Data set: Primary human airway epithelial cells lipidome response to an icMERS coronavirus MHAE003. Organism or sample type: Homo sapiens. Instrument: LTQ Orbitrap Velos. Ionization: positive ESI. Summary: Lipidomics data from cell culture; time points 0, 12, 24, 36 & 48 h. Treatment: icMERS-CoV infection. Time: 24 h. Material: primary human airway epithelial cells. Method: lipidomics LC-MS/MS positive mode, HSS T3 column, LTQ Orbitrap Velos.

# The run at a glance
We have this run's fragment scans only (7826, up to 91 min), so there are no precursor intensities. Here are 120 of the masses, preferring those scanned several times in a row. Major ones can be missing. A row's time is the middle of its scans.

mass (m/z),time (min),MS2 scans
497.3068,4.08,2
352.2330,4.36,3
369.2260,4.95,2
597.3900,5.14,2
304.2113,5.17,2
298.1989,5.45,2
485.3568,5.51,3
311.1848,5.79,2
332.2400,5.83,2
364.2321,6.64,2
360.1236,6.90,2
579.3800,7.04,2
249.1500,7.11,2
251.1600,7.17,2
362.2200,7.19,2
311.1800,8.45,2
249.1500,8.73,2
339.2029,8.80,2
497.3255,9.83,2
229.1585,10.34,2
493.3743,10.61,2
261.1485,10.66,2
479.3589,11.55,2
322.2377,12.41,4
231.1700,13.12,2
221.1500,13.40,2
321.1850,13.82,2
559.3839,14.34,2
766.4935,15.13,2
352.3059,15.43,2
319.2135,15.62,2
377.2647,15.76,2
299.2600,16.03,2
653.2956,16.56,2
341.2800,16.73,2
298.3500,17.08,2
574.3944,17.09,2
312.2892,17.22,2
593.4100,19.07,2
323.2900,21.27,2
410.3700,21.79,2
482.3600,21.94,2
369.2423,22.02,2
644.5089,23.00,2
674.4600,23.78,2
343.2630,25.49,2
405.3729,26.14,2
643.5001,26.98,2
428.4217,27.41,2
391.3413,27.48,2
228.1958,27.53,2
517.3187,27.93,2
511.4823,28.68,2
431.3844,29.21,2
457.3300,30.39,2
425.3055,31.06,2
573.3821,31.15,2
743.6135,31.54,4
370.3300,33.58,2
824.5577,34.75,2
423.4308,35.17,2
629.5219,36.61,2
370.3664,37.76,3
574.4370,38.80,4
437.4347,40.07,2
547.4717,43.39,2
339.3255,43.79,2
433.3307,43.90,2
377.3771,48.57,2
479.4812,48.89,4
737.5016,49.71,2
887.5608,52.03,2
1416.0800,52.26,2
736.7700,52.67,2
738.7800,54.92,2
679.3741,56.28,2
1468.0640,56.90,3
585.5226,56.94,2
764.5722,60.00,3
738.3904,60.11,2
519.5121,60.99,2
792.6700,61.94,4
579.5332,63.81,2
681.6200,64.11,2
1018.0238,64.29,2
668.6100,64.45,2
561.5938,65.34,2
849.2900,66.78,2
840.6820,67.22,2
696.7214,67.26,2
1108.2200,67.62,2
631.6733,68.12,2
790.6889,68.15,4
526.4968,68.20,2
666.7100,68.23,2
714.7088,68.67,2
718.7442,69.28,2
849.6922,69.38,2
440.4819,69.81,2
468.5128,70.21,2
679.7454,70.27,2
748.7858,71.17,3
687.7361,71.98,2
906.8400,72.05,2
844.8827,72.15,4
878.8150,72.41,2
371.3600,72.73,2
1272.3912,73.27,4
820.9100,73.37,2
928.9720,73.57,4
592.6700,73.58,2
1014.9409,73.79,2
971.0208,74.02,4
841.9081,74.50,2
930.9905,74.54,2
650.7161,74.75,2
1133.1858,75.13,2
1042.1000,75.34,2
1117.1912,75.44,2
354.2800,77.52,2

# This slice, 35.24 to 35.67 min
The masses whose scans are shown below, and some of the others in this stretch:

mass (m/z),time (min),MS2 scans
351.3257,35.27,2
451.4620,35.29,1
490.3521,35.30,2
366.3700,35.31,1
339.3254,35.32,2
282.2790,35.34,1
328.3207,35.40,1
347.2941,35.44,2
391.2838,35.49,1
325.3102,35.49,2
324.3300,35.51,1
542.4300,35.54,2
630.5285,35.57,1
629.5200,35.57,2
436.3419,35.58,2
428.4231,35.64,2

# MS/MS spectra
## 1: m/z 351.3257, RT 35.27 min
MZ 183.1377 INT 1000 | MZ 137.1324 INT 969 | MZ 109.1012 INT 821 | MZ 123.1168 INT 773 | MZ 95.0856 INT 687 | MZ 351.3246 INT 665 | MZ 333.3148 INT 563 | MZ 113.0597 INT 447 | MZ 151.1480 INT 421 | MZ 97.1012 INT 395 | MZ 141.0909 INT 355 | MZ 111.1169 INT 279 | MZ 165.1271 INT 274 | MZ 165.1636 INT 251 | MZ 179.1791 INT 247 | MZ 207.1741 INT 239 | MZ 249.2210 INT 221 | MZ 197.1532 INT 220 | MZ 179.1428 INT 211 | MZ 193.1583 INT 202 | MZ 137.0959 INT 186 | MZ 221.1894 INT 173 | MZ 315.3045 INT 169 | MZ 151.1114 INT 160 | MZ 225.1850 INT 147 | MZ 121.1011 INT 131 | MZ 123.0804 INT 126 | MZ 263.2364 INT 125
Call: Assigned ions: 183.1377 C11H19O2+, 137.1324 C10H17+, 109.1012 C8H13+. The ion is C23H43O2+.

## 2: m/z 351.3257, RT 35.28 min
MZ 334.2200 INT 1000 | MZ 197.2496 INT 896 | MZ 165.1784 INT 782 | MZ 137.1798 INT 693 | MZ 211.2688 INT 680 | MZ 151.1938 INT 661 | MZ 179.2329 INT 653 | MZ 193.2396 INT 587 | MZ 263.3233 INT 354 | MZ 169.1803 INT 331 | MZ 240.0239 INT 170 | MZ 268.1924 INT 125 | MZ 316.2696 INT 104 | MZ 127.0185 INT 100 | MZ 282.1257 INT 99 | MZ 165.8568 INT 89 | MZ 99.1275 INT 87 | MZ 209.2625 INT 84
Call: The ion is C23H43O2+. This scan alone may not settle the call. Some main peaks are unassigned, so the spectrum may be mixed.

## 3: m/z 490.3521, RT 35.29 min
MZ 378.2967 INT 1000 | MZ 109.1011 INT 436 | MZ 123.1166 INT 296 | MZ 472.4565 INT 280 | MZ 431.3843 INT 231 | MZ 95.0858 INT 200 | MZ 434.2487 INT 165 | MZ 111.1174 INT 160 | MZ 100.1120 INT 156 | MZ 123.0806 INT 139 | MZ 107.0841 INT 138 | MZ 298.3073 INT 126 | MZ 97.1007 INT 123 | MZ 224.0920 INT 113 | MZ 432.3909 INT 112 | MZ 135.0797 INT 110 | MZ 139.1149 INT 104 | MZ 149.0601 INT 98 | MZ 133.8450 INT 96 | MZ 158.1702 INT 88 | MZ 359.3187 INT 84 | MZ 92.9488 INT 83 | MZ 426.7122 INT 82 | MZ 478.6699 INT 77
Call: Tentative composition C29H48NO5+. This scan alone may not settle the call.

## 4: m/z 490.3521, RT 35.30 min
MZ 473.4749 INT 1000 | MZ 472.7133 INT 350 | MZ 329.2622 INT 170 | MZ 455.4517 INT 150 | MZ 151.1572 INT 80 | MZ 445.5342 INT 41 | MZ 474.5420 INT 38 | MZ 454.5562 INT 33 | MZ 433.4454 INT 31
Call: Tentative composition C29H48NO5+. This scan alone may not settle the call. Some main peaks are unassigned, so the spectrum may be mixed.

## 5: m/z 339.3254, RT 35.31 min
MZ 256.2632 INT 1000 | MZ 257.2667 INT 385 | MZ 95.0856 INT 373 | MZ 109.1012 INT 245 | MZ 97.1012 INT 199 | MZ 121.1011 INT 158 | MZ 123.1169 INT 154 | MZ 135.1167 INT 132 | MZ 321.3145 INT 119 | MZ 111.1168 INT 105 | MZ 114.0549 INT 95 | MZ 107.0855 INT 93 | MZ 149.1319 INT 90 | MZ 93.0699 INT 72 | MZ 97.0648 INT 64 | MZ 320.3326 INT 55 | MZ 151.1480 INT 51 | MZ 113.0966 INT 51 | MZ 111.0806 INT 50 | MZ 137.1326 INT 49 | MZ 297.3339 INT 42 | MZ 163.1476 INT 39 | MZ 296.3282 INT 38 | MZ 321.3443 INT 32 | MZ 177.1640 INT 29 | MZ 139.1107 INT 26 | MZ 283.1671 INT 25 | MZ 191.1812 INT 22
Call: Assigned ions: 135.1167 C10H15+, 123.1169 C9H15+, 121.1011 C9H13+, 109.1012 C8H13+, 97.1012 C7H13+, 95.0856 C7H11+. C22H43O2+; most likely C22H42O2 as [M+H]+. No structure assigned.

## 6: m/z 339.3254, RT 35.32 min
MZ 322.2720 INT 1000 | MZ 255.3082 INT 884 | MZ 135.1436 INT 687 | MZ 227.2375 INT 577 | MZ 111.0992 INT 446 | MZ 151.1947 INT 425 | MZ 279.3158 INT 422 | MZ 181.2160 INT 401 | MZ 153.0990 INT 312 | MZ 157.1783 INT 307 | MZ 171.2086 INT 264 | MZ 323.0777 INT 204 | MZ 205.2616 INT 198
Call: Tentative composition C22H43O2+. This scan alone may not settle the call. Some main peaks are unassigned, so the spectrum may be mixed.

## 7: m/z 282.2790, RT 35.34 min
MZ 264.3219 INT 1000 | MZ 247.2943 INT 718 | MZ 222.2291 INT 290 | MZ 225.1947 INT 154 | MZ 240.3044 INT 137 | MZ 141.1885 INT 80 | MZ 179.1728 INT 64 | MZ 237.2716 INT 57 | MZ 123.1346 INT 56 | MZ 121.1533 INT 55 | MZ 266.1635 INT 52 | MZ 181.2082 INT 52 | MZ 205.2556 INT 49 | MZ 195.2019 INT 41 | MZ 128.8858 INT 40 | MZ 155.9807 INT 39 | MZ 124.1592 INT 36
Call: Tentative composition C18H36NO+. Some main peaks are unassigned, so the spectrum may be mixed.

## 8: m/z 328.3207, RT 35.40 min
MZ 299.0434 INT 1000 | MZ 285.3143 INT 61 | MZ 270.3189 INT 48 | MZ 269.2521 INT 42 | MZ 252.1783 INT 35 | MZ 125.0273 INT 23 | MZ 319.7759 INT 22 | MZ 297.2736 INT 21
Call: The ion is C20H42NO2+. Some main peaks are unassigned, so the spectrum may be mixed.

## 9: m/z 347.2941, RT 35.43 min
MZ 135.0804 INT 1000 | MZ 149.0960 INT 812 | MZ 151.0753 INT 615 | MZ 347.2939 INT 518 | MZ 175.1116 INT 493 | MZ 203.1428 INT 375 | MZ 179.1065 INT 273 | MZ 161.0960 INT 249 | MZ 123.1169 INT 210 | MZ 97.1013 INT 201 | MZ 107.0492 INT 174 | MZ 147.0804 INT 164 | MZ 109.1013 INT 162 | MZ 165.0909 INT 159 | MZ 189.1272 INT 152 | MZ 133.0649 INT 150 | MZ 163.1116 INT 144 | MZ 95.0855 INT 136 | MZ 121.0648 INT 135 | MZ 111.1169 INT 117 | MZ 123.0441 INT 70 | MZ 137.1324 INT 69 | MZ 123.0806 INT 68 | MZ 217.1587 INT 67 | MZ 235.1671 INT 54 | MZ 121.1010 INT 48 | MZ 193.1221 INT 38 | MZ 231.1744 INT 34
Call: Fragment formulas: 151.0753 C9H11O2+, 149.0960 C10H13O+, 135.0804 C9H11O+. The ion is C23H39O2+.

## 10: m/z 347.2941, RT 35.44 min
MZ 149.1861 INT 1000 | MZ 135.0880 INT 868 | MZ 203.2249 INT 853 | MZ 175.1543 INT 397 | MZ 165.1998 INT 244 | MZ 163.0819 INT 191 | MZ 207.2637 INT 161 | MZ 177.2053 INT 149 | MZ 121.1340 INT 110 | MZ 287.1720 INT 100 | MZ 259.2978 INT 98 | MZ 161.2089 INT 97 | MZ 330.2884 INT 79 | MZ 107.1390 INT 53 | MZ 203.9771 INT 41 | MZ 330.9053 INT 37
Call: The ion is C23H39O2+. This scan alone may not settle the call. Some main peaks are unassigned, so the spectrum may be mixed.

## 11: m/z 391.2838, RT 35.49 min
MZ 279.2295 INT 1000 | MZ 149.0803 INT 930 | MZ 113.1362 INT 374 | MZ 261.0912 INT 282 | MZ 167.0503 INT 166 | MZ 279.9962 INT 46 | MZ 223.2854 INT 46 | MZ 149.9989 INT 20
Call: Tentative composition C24H39O4+. This scan alone may not settle the call.

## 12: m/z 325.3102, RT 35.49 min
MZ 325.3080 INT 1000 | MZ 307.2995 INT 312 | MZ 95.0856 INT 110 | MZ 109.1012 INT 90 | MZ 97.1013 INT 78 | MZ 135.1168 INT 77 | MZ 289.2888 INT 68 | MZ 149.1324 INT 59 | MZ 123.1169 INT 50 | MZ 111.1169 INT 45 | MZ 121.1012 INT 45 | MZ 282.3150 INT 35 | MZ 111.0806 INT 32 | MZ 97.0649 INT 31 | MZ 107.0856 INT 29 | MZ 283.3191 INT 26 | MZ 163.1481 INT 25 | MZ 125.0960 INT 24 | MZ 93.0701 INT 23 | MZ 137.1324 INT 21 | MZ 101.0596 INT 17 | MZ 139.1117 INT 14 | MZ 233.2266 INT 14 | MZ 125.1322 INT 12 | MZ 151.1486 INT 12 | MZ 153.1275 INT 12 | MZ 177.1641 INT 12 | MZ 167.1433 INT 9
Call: Fragment formulas: 307.2995 C21H39O+, 109.1012 C8H13+, 97.1013 C7H13+, 95.0856 C7H11+. C21H41O2+; most likely C21H40O2 as [M+H]+. No structure assigned.

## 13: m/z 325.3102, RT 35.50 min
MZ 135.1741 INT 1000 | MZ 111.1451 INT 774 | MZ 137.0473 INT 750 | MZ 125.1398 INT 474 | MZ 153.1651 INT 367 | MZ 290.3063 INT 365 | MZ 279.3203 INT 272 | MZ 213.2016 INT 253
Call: The ion is C21H41O2+. This scan alone may not settle the call. Some main peaks are unassigned, so the spectrum may be mixed.

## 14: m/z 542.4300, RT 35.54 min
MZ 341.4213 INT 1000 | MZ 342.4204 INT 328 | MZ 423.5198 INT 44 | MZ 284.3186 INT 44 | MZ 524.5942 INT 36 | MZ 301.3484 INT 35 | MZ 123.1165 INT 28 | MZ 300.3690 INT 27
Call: Tentative composition C31H58NO6+. The selected precursor is its M+2 isotope peak.

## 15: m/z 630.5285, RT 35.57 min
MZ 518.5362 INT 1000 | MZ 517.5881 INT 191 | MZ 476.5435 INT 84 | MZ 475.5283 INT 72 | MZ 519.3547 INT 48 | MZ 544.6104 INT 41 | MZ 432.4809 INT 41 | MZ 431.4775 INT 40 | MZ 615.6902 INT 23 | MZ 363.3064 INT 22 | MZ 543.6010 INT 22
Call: Reads as inorganic or metal-containing ion.

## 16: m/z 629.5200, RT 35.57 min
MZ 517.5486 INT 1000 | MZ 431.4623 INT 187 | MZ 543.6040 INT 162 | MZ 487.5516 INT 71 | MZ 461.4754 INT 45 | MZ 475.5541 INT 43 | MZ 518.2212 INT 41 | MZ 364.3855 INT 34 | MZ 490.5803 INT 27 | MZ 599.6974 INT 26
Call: Reads as inorganic or metal-containing ion.

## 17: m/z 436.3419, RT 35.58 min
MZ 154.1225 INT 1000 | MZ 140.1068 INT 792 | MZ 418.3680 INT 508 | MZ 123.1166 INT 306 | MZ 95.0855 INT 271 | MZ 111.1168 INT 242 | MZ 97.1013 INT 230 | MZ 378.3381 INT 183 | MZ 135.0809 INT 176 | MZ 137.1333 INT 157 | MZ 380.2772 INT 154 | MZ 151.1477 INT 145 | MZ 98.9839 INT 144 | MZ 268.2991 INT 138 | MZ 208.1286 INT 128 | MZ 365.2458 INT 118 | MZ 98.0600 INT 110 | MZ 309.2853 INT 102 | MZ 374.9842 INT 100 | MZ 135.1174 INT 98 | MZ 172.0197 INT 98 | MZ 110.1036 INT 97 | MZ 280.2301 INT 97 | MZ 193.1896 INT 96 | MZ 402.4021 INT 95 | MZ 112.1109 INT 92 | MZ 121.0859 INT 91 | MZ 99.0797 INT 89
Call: Tentative composition C26H46NO4+.

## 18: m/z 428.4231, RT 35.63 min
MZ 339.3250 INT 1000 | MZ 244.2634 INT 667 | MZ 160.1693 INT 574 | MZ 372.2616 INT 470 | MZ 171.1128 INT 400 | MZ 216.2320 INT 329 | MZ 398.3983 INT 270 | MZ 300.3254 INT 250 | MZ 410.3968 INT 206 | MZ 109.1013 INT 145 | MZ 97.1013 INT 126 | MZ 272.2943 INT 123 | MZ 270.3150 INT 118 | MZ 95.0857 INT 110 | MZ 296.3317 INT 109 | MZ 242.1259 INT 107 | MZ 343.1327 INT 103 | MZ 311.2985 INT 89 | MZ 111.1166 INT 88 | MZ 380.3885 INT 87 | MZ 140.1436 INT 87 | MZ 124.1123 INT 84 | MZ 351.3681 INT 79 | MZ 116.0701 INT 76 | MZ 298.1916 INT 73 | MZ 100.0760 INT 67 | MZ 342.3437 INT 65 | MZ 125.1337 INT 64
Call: Fragments with one fitting formula: 160.1693 C9H22NO+, 111.1166 C8H15+, 109.1013 C8H13+, 97.1013 C7H13+, 95.0857 C7H11+.

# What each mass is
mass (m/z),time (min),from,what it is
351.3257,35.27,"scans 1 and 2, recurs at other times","C23H43O2+ (perhaps background, or a peak's tail)"
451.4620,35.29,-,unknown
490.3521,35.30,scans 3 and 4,tentatively C29H48NO5+
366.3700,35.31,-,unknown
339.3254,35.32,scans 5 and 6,probably C22H42O2 [M+H]+
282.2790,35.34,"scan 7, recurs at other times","tentatively C18H36NO+ (the spectrum may be mixed) (perhaps background, or a peak's tail)"
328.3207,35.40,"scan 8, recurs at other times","probably C20H42NO2+ (the spectrum may be mixed) (perhaps background, or a peak's tail)"
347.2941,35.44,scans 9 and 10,C23H39O2+
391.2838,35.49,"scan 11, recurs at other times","tentatively C24H39O4+ (perhaps background, or a peak's tail)"
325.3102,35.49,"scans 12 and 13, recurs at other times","probably C21H40O2 [M+H]+ (perhaps background, or a peak's tail)"
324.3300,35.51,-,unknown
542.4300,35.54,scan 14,perhaps an isotope peak of C31H58NO6+
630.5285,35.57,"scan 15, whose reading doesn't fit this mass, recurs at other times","unknown (perhaps background, or a peak's tail)"
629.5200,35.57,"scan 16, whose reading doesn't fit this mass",unknown
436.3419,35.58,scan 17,tentatively C26H46NO4+
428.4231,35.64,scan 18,unknown